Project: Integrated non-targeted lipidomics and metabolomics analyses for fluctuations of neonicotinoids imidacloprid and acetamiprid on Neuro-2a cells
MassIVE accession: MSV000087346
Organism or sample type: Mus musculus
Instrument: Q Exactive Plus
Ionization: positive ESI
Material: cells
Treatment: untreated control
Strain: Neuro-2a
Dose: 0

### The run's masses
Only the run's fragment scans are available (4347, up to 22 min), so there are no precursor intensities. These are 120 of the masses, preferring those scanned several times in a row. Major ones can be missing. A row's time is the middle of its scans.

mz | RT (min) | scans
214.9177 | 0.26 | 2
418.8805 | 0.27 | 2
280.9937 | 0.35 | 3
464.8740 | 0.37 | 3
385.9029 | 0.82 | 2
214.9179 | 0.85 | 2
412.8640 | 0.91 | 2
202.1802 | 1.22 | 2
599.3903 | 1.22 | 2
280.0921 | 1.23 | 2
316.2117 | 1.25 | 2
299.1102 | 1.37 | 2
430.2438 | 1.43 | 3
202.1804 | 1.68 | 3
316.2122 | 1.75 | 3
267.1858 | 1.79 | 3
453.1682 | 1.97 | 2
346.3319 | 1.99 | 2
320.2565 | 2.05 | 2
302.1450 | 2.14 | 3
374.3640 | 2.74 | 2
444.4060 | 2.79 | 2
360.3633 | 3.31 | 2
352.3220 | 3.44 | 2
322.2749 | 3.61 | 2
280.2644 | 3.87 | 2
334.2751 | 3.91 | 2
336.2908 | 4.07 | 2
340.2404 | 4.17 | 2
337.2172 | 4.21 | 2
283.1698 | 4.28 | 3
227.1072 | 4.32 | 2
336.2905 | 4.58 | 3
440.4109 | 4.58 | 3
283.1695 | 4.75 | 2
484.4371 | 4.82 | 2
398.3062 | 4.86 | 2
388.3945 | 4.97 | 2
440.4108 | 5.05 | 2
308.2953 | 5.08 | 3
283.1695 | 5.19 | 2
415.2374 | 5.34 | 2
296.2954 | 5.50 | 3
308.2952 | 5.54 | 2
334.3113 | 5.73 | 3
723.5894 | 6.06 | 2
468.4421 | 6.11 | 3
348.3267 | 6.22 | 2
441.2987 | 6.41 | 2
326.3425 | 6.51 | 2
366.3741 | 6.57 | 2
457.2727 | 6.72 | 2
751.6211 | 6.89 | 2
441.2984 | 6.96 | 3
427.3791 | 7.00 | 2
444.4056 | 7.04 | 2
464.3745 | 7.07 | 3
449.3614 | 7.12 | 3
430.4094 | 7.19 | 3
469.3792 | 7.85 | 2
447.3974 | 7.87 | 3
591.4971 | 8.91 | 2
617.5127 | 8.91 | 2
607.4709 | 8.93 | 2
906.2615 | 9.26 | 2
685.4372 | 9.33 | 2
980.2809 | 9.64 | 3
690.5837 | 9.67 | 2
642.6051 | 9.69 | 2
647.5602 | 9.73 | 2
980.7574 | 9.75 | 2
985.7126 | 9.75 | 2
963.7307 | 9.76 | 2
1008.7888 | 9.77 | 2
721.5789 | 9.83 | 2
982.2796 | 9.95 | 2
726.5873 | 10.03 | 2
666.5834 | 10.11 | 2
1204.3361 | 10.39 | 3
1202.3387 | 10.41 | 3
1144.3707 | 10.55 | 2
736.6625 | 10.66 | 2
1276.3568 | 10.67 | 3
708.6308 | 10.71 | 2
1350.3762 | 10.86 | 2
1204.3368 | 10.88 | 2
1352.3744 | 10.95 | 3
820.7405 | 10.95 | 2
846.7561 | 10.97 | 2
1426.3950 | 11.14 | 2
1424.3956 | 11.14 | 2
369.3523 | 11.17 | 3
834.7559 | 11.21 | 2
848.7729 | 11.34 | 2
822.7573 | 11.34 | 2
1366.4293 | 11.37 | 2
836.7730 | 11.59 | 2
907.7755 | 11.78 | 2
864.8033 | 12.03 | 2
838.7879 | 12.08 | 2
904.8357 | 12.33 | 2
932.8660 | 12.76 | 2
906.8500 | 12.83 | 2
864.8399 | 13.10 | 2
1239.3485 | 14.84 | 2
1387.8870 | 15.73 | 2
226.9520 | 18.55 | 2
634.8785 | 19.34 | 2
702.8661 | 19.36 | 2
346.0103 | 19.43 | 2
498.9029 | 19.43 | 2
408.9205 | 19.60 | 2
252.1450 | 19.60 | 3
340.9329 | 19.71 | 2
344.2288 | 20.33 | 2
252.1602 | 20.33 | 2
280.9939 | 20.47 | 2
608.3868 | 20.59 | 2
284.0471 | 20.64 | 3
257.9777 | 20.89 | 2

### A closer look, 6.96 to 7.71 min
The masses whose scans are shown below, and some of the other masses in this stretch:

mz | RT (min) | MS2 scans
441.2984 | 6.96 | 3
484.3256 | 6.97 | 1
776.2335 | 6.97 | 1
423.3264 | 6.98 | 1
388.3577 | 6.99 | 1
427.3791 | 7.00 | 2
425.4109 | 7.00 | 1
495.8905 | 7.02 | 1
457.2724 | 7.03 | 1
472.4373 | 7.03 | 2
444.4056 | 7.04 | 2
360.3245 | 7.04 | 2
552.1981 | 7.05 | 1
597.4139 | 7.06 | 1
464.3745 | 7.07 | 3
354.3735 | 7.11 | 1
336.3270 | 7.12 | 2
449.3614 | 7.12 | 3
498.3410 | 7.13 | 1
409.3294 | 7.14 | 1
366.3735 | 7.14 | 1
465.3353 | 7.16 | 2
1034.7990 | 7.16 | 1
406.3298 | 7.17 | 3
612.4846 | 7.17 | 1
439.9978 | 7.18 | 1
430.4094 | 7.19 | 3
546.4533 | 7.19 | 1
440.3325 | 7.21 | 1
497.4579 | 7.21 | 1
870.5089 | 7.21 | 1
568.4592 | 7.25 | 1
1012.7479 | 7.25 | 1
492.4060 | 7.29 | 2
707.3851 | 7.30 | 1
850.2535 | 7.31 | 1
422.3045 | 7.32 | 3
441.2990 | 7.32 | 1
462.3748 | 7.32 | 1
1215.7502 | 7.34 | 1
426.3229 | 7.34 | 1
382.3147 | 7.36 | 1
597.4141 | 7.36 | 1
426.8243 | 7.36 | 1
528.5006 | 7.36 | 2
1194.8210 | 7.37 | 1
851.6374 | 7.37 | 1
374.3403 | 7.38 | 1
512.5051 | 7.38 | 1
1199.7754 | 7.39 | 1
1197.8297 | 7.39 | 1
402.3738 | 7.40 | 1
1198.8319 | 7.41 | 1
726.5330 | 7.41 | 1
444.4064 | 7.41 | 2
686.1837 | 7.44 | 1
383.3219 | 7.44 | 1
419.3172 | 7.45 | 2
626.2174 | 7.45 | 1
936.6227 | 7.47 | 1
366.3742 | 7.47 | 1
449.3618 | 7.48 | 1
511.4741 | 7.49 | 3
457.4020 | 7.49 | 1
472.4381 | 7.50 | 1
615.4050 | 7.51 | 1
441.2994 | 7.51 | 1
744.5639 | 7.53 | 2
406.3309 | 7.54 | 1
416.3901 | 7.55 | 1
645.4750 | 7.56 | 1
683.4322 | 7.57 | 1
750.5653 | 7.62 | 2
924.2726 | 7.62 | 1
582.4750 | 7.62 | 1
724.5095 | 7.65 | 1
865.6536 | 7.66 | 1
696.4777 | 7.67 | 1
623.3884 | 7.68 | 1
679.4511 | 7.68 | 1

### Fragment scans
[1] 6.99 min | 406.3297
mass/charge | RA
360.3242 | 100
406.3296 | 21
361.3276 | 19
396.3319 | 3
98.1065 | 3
Tentative composition C23H45NNaO3+. This scan alone may not settle the call. Confidence 0.77.
Candidates for C23H45NO3 [M+Na]+, with the chance of each:
- Serinolamide A, CCCCCCCCCCCCCC=CCCC(=O)N(C)C(CO)COC: 0.19
- 11-(dodecanoylamino)undecanoic acid, CCCCCCCCCCCC(=O)NCCCCCCCCCCC(=O)O: 0.03
- something else: 0.78
Peaks:
- 360.3242 = C22H43NNaO+ (CH2O2 lost)
- 406.3296 = C23H45NNaO3+ precursor

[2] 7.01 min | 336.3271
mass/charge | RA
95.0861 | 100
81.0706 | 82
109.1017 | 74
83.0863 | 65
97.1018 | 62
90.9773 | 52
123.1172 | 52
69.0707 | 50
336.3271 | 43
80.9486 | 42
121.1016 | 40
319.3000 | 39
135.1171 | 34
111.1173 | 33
Ion C22H42NO+, likely [M+H]+ of C22H41NO; structure open. Confidence 0.92.
Peaks:
- 69.0707 = C5H9+
- 81.0706 = C6H9+
- 83.0863 = C6H11+
- 95.0861 = C7H11+
- 97.1018 = C7H13+
- 109.1017 = C8H13+
- 111.1173 = C8H15+
- 121.1016 = C9H13+
- 135.1171 = C10H15+
- 319.3000 = C22H39O+ (NH3 lost)
- 336.3271 = C22H42NO+ precursor

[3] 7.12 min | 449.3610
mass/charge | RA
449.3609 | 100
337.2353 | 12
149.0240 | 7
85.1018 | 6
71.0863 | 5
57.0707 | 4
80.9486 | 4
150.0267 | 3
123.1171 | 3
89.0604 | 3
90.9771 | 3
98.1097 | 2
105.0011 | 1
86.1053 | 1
Tentative composition C26H50NaO4+. Confidence 0.65.
Candidates for C26H50O4 [M+Na]+, with the chance of each:
- bis (2ethylhexyl) sebacate, CCCCC(CC)COC(=O)CCCCCCCCC(=O)OCC(CC)CCCC: 0.08
- bis(6-methylheptyl) decanedioate, CC(C)CCCCCOC(=O)CCCCCCCCC(=O)OCCCCCC(C)C: 0.06
- Dioctyl sebacate, CCCCCCCCOC(=O)CCCCCCCCC(=O)OCCCCCCCC: 0.05
- something else: 0.81
Peaks:
- 57.0707 = C4H9+
- 71.0863 = C5H11+
- 85.1018 = C6H13+
- 337.2353 = C18H34NaO4+
- 449.3609 = C26H50NaO4+ precursor

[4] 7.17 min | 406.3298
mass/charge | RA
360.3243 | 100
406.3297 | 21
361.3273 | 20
Tentative composition C23H45NNaO3+. Confidence 0.55.
Candidates for C23H45NO3 [M+Na]+, with the chance of each:
- Serinolamide A, CCCCCCCCCCCCCC=CCCC(=O)N(C)C(CO)COC: 0.26
- something else: 0.74
Peaks:
- 360.3243 = C22H43NNaO+ (CH2O2 lost)
- 406.3297 = C23H45NNaO3+ precursor

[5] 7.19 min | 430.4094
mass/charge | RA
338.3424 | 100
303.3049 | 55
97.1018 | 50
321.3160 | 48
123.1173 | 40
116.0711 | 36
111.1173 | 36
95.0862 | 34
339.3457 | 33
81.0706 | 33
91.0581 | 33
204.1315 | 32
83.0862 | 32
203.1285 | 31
Low-mass fragments fit 116.0711 C5H10NO2+, 111.1173 C8H15+, 97.1018 C7H13+, 95.0862 C7H11+, 83.0862 C6H11+, 81.0706 C6H9+.

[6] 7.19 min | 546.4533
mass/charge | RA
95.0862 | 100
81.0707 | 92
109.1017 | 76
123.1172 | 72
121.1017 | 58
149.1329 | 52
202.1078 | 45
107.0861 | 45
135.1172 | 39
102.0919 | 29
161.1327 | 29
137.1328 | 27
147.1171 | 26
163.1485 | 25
Level 4: C34H60NO4+.
Peaks:
- 81.0707 = C6H9+
- 95.0862 = C7H11+
- 107.0861 = C8H11+
- 109.1017 = C8H13+
- 121.1017 = C9H13+
- 135.1172 = C10H15+
- 137.1328 = C10H17+
- 147.1171 = C11H15+
- 149.1329 = C11H17+
- 161.1327 = C12H17+
- 163.1485 = C12H19+
- 202.1078 = C9H16NO4+

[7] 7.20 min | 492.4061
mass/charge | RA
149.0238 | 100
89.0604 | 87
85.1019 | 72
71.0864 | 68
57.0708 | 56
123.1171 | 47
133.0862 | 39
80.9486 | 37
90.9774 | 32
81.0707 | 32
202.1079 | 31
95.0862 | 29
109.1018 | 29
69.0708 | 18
Low-mass fragments fit 109.1018 C8H13+, 95.0862 C7H11+, 89.0604 C4H9O2+, 85.1019 C6H13+, 81.0707 C6H9+, 71.0864 C5H11+, 69.0708 C5H9+, 57.0708 C4H9+. Often a marker: 89.0604 (polyethylene glycol unit); isomers are possible.

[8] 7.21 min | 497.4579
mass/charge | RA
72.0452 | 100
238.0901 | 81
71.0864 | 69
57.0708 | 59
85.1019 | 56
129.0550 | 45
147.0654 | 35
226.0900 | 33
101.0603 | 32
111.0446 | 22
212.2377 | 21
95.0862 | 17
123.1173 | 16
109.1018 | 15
Low-mass fragments fit 111.0446 C6H7O2+, 109.1018 C8H13+, 101.0603 C5H9O2+, 95.0862 C7H11+, 85.1019 C6H13+, 72.0452 C3H6NO+, 71.0864 C5H11+, 57.0708 C4H9+.

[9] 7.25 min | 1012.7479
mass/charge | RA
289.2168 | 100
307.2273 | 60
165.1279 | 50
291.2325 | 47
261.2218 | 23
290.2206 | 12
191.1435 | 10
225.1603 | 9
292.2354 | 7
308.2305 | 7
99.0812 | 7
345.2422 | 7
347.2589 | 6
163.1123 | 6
Low-mass fragments fit 99.0812 C6H11O+.

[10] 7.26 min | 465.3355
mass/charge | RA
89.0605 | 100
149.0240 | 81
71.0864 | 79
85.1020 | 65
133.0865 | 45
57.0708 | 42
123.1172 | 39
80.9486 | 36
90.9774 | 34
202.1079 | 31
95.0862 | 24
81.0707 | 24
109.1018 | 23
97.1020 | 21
Low-mass fragments fit 133.0865 C6H13O3+, 109.1018 C8H13+, 97.1020 C7H13+, 95.0862 C7H11+, 89.0605 C4H9O2+, 85.1020 C6H13+, 81.0707 C6H9+, 71.0864 C5H11+, 57.0708 C4H9+. Often a marker: 133.0865 (polyethylene glycol unit), 89.0605 (polyethylene glycol unit); isomers are possible.

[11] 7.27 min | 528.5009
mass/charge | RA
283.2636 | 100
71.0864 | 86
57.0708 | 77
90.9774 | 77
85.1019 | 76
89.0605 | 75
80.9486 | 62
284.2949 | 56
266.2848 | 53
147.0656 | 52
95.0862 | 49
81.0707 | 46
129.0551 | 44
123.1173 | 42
Tentative composition C32H66NO4+. Another ion of the same compound would help confirm this. Confidence 0.72.
Peaks:
- 57.0708 = C4H9+
- 71.0864 = C5H11+
- 81.0707 = C6H9+
- 85.1019 = C6H13+
- 95.0862 = C7H11+
- 129.0551 = C6H9O3+
- 147.0656 = C6H11O4+
- 266.2848 = C18H36N+
- 283.2636 = C18H35O2+

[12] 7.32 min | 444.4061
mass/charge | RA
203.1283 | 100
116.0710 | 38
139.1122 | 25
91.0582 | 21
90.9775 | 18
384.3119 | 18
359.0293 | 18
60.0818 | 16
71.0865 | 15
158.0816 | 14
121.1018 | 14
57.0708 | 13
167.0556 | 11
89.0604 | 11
Tentative composition C26H54NO4+. Confidence 0.76. Likely class: Fatty Acyls. This scan alone may not settle the call.
Peaks:
- 57.0708 = C4H9+
- 71.0865 = C5H11+
- 121.1018 = C9H13+
- 139.1122 = C9H15O+
- 158.0816 = C7H12NO3+
- 203.1283 = C10H19O4+

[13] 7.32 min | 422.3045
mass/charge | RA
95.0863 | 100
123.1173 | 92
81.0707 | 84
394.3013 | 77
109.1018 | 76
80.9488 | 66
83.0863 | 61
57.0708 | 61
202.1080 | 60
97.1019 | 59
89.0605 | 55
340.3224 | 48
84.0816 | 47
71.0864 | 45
Low-mass fragments fit 109.1018 C8H13+, 97.1019 C7H13+, 95.0863 C7H11+, 89.0605 C4H9O2+, 84.0816 C5H10N+, 83.0863 C6H11+, 81.0707 C6H9+, 71.0864 C5H11+, 57.0708 C4H9+. Often a marker: 89.0605 (polyethylene glycol unit), 84.0816 (lysine or pipecolate immonium); isomers are possible.

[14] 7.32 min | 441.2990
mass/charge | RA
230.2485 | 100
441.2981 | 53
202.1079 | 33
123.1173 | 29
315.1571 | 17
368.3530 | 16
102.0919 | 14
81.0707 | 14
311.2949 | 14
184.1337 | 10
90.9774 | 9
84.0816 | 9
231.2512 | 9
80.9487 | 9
Tentative composition C26H42NaO4+. Some main peaks are unassigned, so the spectrum may be mixed.

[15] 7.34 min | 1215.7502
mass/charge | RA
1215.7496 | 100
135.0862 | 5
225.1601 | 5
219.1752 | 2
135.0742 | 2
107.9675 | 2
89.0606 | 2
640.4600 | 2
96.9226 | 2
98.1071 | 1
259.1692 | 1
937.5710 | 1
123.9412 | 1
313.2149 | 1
Low-mass fragments fit 89.0606 C4H9O2+. Often a marker: 89.0606 (polyethylene glycol unit); isomers are possible.

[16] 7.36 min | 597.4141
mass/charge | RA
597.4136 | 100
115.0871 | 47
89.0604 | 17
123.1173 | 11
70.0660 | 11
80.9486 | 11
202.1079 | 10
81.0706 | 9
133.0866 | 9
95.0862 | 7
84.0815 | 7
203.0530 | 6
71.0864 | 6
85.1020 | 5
Low-mass fragments fit 133.0866 C6H13O3+, 115.0871 C5H11N2O+, 95.0862 C7H11+, 89.0604 C4H9O2+, 85.1020 C6H13+, 84.0815 C5H10N+, 81.0706 C6H9+, 71.0864 C5H11+, 70.0660 C4H8N+. Often a marker: 133.0866 (polyethylene glycol unit), 89.0604 (polyethylene glycol unit), 70.0660 (proline immonium); isomers are possible.

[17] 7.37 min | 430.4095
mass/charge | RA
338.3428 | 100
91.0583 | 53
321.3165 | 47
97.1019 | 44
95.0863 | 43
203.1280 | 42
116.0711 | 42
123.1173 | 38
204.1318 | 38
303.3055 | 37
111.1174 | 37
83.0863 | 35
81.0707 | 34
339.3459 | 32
Low-mass fragments fit 116.0711 C5H10NO2+, 111.1174 C8H15+, 97.1019 C7H13+, 95.0863 C7H11+, 83.0863 C6H11+, 81.0707 C6H9+.

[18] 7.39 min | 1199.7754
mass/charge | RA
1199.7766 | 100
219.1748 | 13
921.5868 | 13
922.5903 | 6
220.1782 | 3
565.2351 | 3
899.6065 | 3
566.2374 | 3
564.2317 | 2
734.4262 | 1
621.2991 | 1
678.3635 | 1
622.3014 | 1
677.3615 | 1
[M+Na]+ of C73H108O12, probably Antioxidant 1010, CC(C)(C)c1cc(CCC(=O)OCC(COC(=O)CCc2cc(C(C)(C)C)c(O)c(C(C)(C)C)c2)(COC(=O)CCc2cc(C(C)(C)C)c(O)c(C(C)(C)C)c2)COC(=O)CCc2cc(C(C)(C)C)c(O)c(C(C)(C)C)c2)cc(C(C)(C)C)c1O. Confidence 0.72.
Candidates for C73H108O12 [M+Na]+, with the chance of each:
- Antioxidant 1010, CC(C)(C)c1cc(CCC(=O)OCC(COC(=O)CCc2cc(C(C)(C)C)c(O)c(C(C)(C)C)c2)(COC(=O)CCc2cc(C(C)(C)C)c(O)c(C(C)(C)C)c2)COC(=O)CCc2cc(C(C)(C)C)c(O)c(C(C)(C)C)c2)cc(C(C)(C)C)c1O: 0.72
- something else: 0.28
Peaks:
- 219.1748 = C15H23O+
- 921.5868 = C56H82NaO9+
- 1199.7766 = C73H108NaO12+ precursor

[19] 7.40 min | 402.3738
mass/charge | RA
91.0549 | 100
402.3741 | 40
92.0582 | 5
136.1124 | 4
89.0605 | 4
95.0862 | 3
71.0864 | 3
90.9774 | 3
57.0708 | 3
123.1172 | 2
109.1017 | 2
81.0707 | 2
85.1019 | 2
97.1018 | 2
Best formula C27H47NO as [M+H]+; not identified further.
Peaks:
- 91.0549 = C7H7+
- 136.1124 = C9H14N+
- 402.3741 = C27H48NO+ precursor

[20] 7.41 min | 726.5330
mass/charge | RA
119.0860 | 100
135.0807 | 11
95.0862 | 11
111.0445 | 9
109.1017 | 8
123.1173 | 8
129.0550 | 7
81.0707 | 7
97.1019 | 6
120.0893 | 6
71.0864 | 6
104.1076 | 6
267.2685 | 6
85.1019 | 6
Formula candidates: C44H72NO7+ 0.57. The first would be C44H71NO7 as [M+H]+. Assuming C44H72NO7+: assigned ions: 267.2685 C18H35O+, 135.0807 C9H11O+, 129.0550 C6H9O3+, 119.0860 C9H11+, 111.0445 C6H7O2+, 109.1017 C8H13+, 104.1076 C5H14NO+, 97.1019 C7H13+, 95.0862 C7H11+, 85.1019 C6H13+, 81.0707 C6H9+, 71.0864 C5H11+.

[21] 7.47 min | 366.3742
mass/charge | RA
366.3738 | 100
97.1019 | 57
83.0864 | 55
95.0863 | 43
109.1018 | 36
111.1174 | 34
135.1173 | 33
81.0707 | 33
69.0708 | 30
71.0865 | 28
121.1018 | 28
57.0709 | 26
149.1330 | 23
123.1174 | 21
Tentatively the lipid FA 24:1 amide (C24H47NO, [M+H]+). Confidence 0.60.
Peaks:
- 57.0709 = C4H9+
- 69.0708 = C5H9+
- 71.0865 = C5H11+
- 81.0707 = C6H9+
- 83.0864 = C6H11+
- 95.0863 = C7H11+
- 97.1019 = C7H13+
- 109.1018 = C8H13+
- 111.1174 = C8H15+
- 121.1018 = C9H13+
- 135.1173 = C10H15+
- 149.1330 = C11H17+
- 366.3738 = C24H48NO+ precursor

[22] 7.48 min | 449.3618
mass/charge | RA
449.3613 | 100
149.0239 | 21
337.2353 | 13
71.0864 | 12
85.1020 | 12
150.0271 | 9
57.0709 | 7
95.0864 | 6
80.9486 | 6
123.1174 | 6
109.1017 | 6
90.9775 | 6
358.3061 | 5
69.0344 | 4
Tentative composition C26H50NaO4+. Confidence 0.65.
Candidates for C26H50O4 [M+Na]+, with the chance of each:
- bis (2ethylhexyl) sebacate, CCCCC(CC)COC(=O)CCCCCCCCC(=O)OCC(CC)CCCC: 0.08
- bis(6-methylheptyl) decanedioate, CC(C)CCCCCOC(=O)CCCCCCCCC(=O)OCCCCCC(C)C: 0.06
- Dioctyl sebacate, CCCCCCCCOC(=O)CCCCCCCCC(=O)OCCCCCCCC: 0.05
- something else: 0.81
Peaks:
- 57.0709 = C4H9+
- 69.0344 = C4H5O+
- 71.0864 = C5H11+
- 85.1020 = C6H13+
- 95.0864 = C7H11+
- 109.1017 = C8H13+
- 337.2353 = C18H34NaO4+
- 449.3613 = C26H50NaO4+ precursor

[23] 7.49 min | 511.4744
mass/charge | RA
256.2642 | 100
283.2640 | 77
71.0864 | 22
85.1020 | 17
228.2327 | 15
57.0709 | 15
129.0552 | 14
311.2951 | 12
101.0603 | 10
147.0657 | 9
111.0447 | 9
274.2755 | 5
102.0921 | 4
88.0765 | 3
Tentative composition C32H63O4+. Confidence 0.89. Likely class: Fatty Acyls. This scan alone may not settle the call.
Peaks:
- 57.0709 = C4H9+
- 71.0864 = C5H11+
- 85.1020 = C6H13+
- 101.0603 = C5H9O2+
- 111.0447 = C6H7O2+
- 129.0552 = C6H9O3+
- 147.0657 = C6H11O4+
- 283.2640 = C18H35O2+
- 311.2951 = C20H39O2+

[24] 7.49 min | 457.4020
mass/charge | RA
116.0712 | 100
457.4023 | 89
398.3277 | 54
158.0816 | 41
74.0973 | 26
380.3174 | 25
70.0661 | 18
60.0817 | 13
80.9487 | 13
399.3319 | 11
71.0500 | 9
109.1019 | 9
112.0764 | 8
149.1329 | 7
Low-mass fragments fit 149.1329 C11H17+, 116.0712 C5H10NO2+, 112.0764 C6H10NO+, 109.1019 C8H13+, 74.0973 C4H12N+, 71.0500 C4H7O+, 70.0661 C4H8N+, 60.0817 C3H10N+. Often a marker: 70.0661 (proline immonium); isomers are possible. Formula candidates: C26H53N2O4+ 0.21.

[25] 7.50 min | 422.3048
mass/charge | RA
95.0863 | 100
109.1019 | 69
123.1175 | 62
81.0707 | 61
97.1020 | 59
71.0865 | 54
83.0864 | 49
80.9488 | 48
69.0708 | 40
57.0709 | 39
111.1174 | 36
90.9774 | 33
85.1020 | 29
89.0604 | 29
Low-mass fragments fit 111.1174 C8H15+, 109.1019 C8H13+, 97.1020 C7H13+, 95.0863 C7H11+, 89.0604 C4H9O2+, 85.1020 C6H13+, 83.0864 C6H11+, 81.0707 C6H9+, 71.0865 C5H11+, 69.0708 C5H9+, 57.0709 C4H9+. Often a marker: 89.0604 (polyethylene glycol unit); isomers are possible.

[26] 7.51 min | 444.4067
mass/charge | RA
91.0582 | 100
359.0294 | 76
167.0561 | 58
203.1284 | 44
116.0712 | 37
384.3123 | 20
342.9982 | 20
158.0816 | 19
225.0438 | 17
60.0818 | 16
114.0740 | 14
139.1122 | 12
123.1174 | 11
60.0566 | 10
Tentative composition C26H54NO4+. This scan alone may not settle the call.

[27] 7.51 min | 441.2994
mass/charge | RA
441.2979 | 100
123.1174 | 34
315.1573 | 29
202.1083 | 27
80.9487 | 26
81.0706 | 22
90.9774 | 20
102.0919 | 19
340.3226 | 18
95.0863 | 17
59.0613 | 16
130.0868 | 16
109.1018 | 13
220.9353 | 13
Low-mass fragments fit 130.0868 C6H12NO2+, 109.1018 C8H13+, 102.0919 C5H12NO+, 95.0863 C7H11+, 81.0706 C6H9+, 59.0613 C2H7N2+.

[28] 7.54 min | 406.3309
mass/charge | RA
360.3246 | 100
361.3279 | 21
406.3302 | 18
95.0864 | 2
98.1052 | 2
Tentative composition C23H45NNaO3+. This scan alone may not settle the call. Confidence 0.62.
Candidates for C23H45NO3 [M+Na]+, with the chance of each:
- Serinolamide A, CCCCCCCCCCCCCC=CCCC(=O)N(C)C(CO)COC: 0.14
- something else: 0.86
Peaks:
- 360.3246 = C22H43NNaO+ (CH2O2 lost)
- 406.3302 = C23H45NNaO3+ precursor

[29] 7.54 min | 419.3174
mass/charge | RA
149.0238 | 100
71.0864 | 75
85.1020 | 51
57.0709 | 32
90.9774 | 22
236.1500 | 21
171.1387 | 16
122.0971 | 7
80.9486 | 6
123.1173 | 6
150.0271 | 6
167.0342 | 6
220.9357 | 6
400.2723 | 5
Formula candidates: C26H43O4+ 0.64. Assuming C26H43O4+: fragment formulas: 171.1387 C10H19O2+, 167.0342 C8H7O4+, 149.0238 C8H5O3+, 85.1020 C6H13+, 71.0864 C5H11+, 57.0709 C4H9+. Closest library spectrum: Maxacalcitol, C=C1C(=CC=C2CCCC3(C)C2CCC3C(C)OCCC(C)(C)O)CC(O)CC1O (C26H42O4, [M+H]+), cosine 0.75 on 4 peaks; too weak to name it.

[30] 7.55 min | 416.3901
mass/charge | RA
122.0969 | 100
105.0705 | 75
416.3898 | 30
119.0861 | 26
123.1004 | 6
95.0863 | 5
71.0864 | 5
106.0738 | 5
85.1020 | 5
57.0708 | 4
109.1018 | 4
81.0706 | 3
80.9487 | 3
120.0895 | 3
Ion C28H50NO+, likely [M+H]+ of C28H49NO; structure open. Confidence 0.96. Likely class: Fatty Acyls.
Candidates for C28H49NO [M+H]+, with the chance of each:
- CCCCCCCCCCCCCCCCCCCC(=O)NCCc1ccccc1 (in silico): 0.17
- something else: 0.83
Peaks:
- 57.0708 = C4H9+
- 71.0864 = C5H11+
- 85.1020 = C6H13+
- 95.0863 = C7H11+
- 105.0705 = C8H9+
- 119.0861 = C9H11+
- 122.0969 = C8H12N+
- 416.3898 = C28H50NO+ precursor

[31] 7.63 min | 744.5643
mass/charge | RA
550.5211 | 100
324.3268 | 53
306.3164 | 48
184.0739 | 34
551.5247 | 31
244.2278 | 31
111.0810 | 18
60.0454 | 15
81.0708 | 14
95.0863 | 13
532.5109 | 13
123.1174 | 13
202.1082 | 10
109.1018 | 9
Formula candidates: C41H78NO10+ 0.74. Assuming C41H78NO10+: assigned ions: 550.5211 C35H68NO3+, 532.5109 C35H66NO2+, 324.3268 C21H42NO+, 306.3164 C21H40N+, 244.2278 C14H30NO2+, 202.1082 C9H16NO4+, 111.0810 C7H11O+, 109.1018 C8H13+, 95.0863 C7H11+, 81.0708 C6H9+, 60.0454 C2H6NO+.

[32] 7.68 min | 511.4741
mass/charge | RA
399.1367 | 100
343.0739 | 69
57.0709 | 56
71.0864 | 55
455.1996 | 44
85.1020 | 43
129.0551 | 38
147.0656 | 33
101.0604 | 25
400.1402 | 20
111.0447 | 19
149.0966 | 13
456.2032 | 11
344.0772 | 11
Composition C32H63O4+; not identified further. Confidence 0.96. Likely class: Fatty Acyls. This scan alone may not settle the call.
Peaks:
- 57.0709 = C4H9+
- 71.0864 = C5H11+
- 85.1020 = C6H13+
- 101.0604 = C5H9O2+
- 111.0447 = C6H7O2+
- 129.0551 = C6H9O3+
- 147.0656 = C6H11O4+
- 149.0966 = C10H13O+

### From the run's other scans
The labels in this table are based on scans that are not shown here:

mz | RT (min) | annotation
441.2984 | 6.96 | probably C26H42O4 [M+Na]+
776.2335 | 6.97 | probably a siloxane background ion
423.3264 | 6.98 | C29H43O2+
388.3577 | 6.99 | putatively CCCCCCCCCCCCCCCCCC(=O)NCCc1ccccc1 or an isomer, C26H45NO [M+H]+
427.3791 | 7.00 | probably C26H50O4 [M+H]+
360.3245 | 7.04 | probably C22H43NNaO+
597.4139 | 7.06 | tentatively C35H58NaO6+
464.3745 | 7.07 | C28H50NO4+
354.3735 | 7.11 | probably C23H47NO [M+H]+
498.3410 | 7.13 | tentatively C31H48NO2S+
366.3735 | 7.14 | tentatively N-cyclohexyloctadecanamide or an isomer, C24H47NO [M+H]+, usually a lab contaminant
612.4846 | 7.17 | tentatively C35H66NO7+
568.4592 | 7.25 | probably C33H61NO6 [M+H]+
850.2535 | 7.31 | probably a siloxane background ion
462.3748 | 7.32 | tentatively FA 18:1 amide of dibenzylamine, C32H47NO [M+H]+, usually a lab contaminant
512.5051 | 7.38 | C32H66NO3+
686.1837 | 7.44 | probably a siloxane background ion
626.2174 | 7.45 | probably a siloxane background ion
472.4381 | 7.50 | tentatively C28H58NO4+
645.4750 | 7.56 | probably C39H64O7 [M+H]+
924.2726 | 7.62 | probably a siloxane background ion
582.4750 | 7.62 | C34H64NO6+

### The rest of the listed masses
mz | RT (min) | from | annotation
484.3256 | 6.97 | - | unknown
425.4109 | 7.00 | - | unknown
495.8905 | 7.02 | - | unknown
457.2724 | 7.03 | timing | probably [M+K]+ of the molecule that gives 441.2984 (C26H42O4)
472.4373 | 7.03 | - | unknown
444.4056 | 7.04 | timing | probably [M+NH4]+ of the molecule that gives 427.3791 (C26H50O4)
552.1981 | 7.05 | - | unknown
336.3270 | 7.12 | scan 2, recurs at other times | probably C22H41NO [M+H]+ (perhaps background, or a peak's tail)
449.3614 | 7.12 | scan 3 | tentatively C26H50NaO4+
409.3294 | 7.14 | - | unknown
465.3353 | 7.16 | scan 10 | unknown
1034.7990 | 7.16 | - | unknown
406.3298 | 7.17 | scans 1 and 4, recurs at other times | tentatively C23H45NNaO3+ (perhaps background, or a peak's tail)
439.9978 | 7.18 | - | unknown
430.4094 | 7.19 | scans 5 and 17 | unknown
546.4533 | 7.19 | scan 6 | C34H60NO4+
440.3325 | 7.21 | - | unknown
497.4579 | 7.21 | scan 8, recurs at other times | unknown (perhaps background, or a peak's tail)
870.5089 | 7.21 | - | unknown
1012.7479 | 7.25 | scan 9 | unknown
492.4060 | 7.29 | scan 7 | unknown
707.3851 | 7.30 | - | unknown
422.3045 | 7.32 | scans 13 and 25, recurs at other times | unknown (perhaps background, or a peak's tail)
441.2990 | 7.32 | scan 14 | tentatively C26H42NaO4+ (the spectrum may be mixed)
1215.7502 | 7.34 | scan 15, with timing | probably [M+K]+ of the molecule that gives 1199.7754 (likely Antioxidant 1010), usually a lab contaminant
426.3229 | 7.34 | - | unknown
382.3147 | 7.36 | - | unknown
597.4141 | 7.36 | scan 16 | unknown
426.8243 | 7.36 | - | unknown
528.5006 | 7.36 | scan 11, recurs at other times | tentatively C32H66NO4+ (perhaps background, or a peak's tail)
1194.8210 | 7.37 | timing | probably [M+NH4]+ of the molecule that gives 1199.7754 (likely Antioxidant 1010), usually a lab contaminant
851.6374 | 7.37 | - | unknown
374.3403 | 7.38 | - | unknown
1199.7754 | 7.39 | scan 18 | likely Antioxidant 1010, C73H108O12 [M+Na]+, usually a lab contaminant
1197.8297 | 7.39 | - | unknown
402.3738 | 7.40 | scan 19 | probably C27H47NO [M+H]+
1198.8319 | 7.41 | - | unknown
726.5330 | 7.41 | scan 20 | unknown
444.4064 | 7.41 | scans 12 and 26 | tentatively C26H54NO4+
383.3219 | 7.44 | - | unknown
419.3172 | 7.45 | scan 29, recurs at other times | unknown (perhaps background, or a peak's tail)
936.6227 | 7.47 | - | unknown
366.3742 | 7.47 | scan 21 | tentatively FA 24:1 amide, C24H47NO [M+H]+, usually a lab contaminant
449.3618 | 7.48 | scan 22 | tentatively C26H50NaO4+
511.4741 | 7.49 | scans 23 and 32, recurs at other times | tentatively C32H63O4+ (perhaps background, or a peak's tail)
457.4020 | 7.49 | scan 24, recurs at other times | unknown (perhaps background, or a peak's tail)
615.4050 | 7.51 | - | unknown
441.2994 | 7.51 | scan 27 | unknown
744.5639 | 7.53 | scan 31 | unknown
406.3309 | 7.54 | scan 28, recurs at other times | tentatively C23H45NNaO3+ (perhaps background, or a peak's tail)
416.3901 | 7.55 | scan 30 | probably C28H49NO [M+H]+
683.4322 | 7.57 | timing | probably [M+K]+ of the molecule that gives 645.4750 (C39H64O7)
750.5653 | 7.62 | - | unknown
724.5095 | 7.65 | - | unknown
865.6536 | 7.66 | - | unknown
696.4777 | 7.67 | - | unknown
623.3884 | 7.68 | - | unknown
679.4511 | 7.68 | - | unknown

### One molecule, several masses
- At 6.96 min, 2 masses probably come from one molecule, C26H42O4: 441.2984 [M+Na]+ and 457.2724 [M+K]+.
- At 7.00 min, 2 masses probably come from one molecule, C26H50O4: 427.3791 [M+H]+ and 444.4056 [M+NH4]+.
- At 7.39 min, 3 masses probably come from one molecule, likely Antioxidant 1010 (C73H108O12), usually a lab contaminant: 1199.7754 [M+Na]+, 1194.8210 [M+NH4]+ and 1215.7502 [M+K]+.
- At 7.56 min, 2 masses probably come from one molecule, C39H64O7: 645.4750 [M+H]+ and 683.4322 [M+K]+.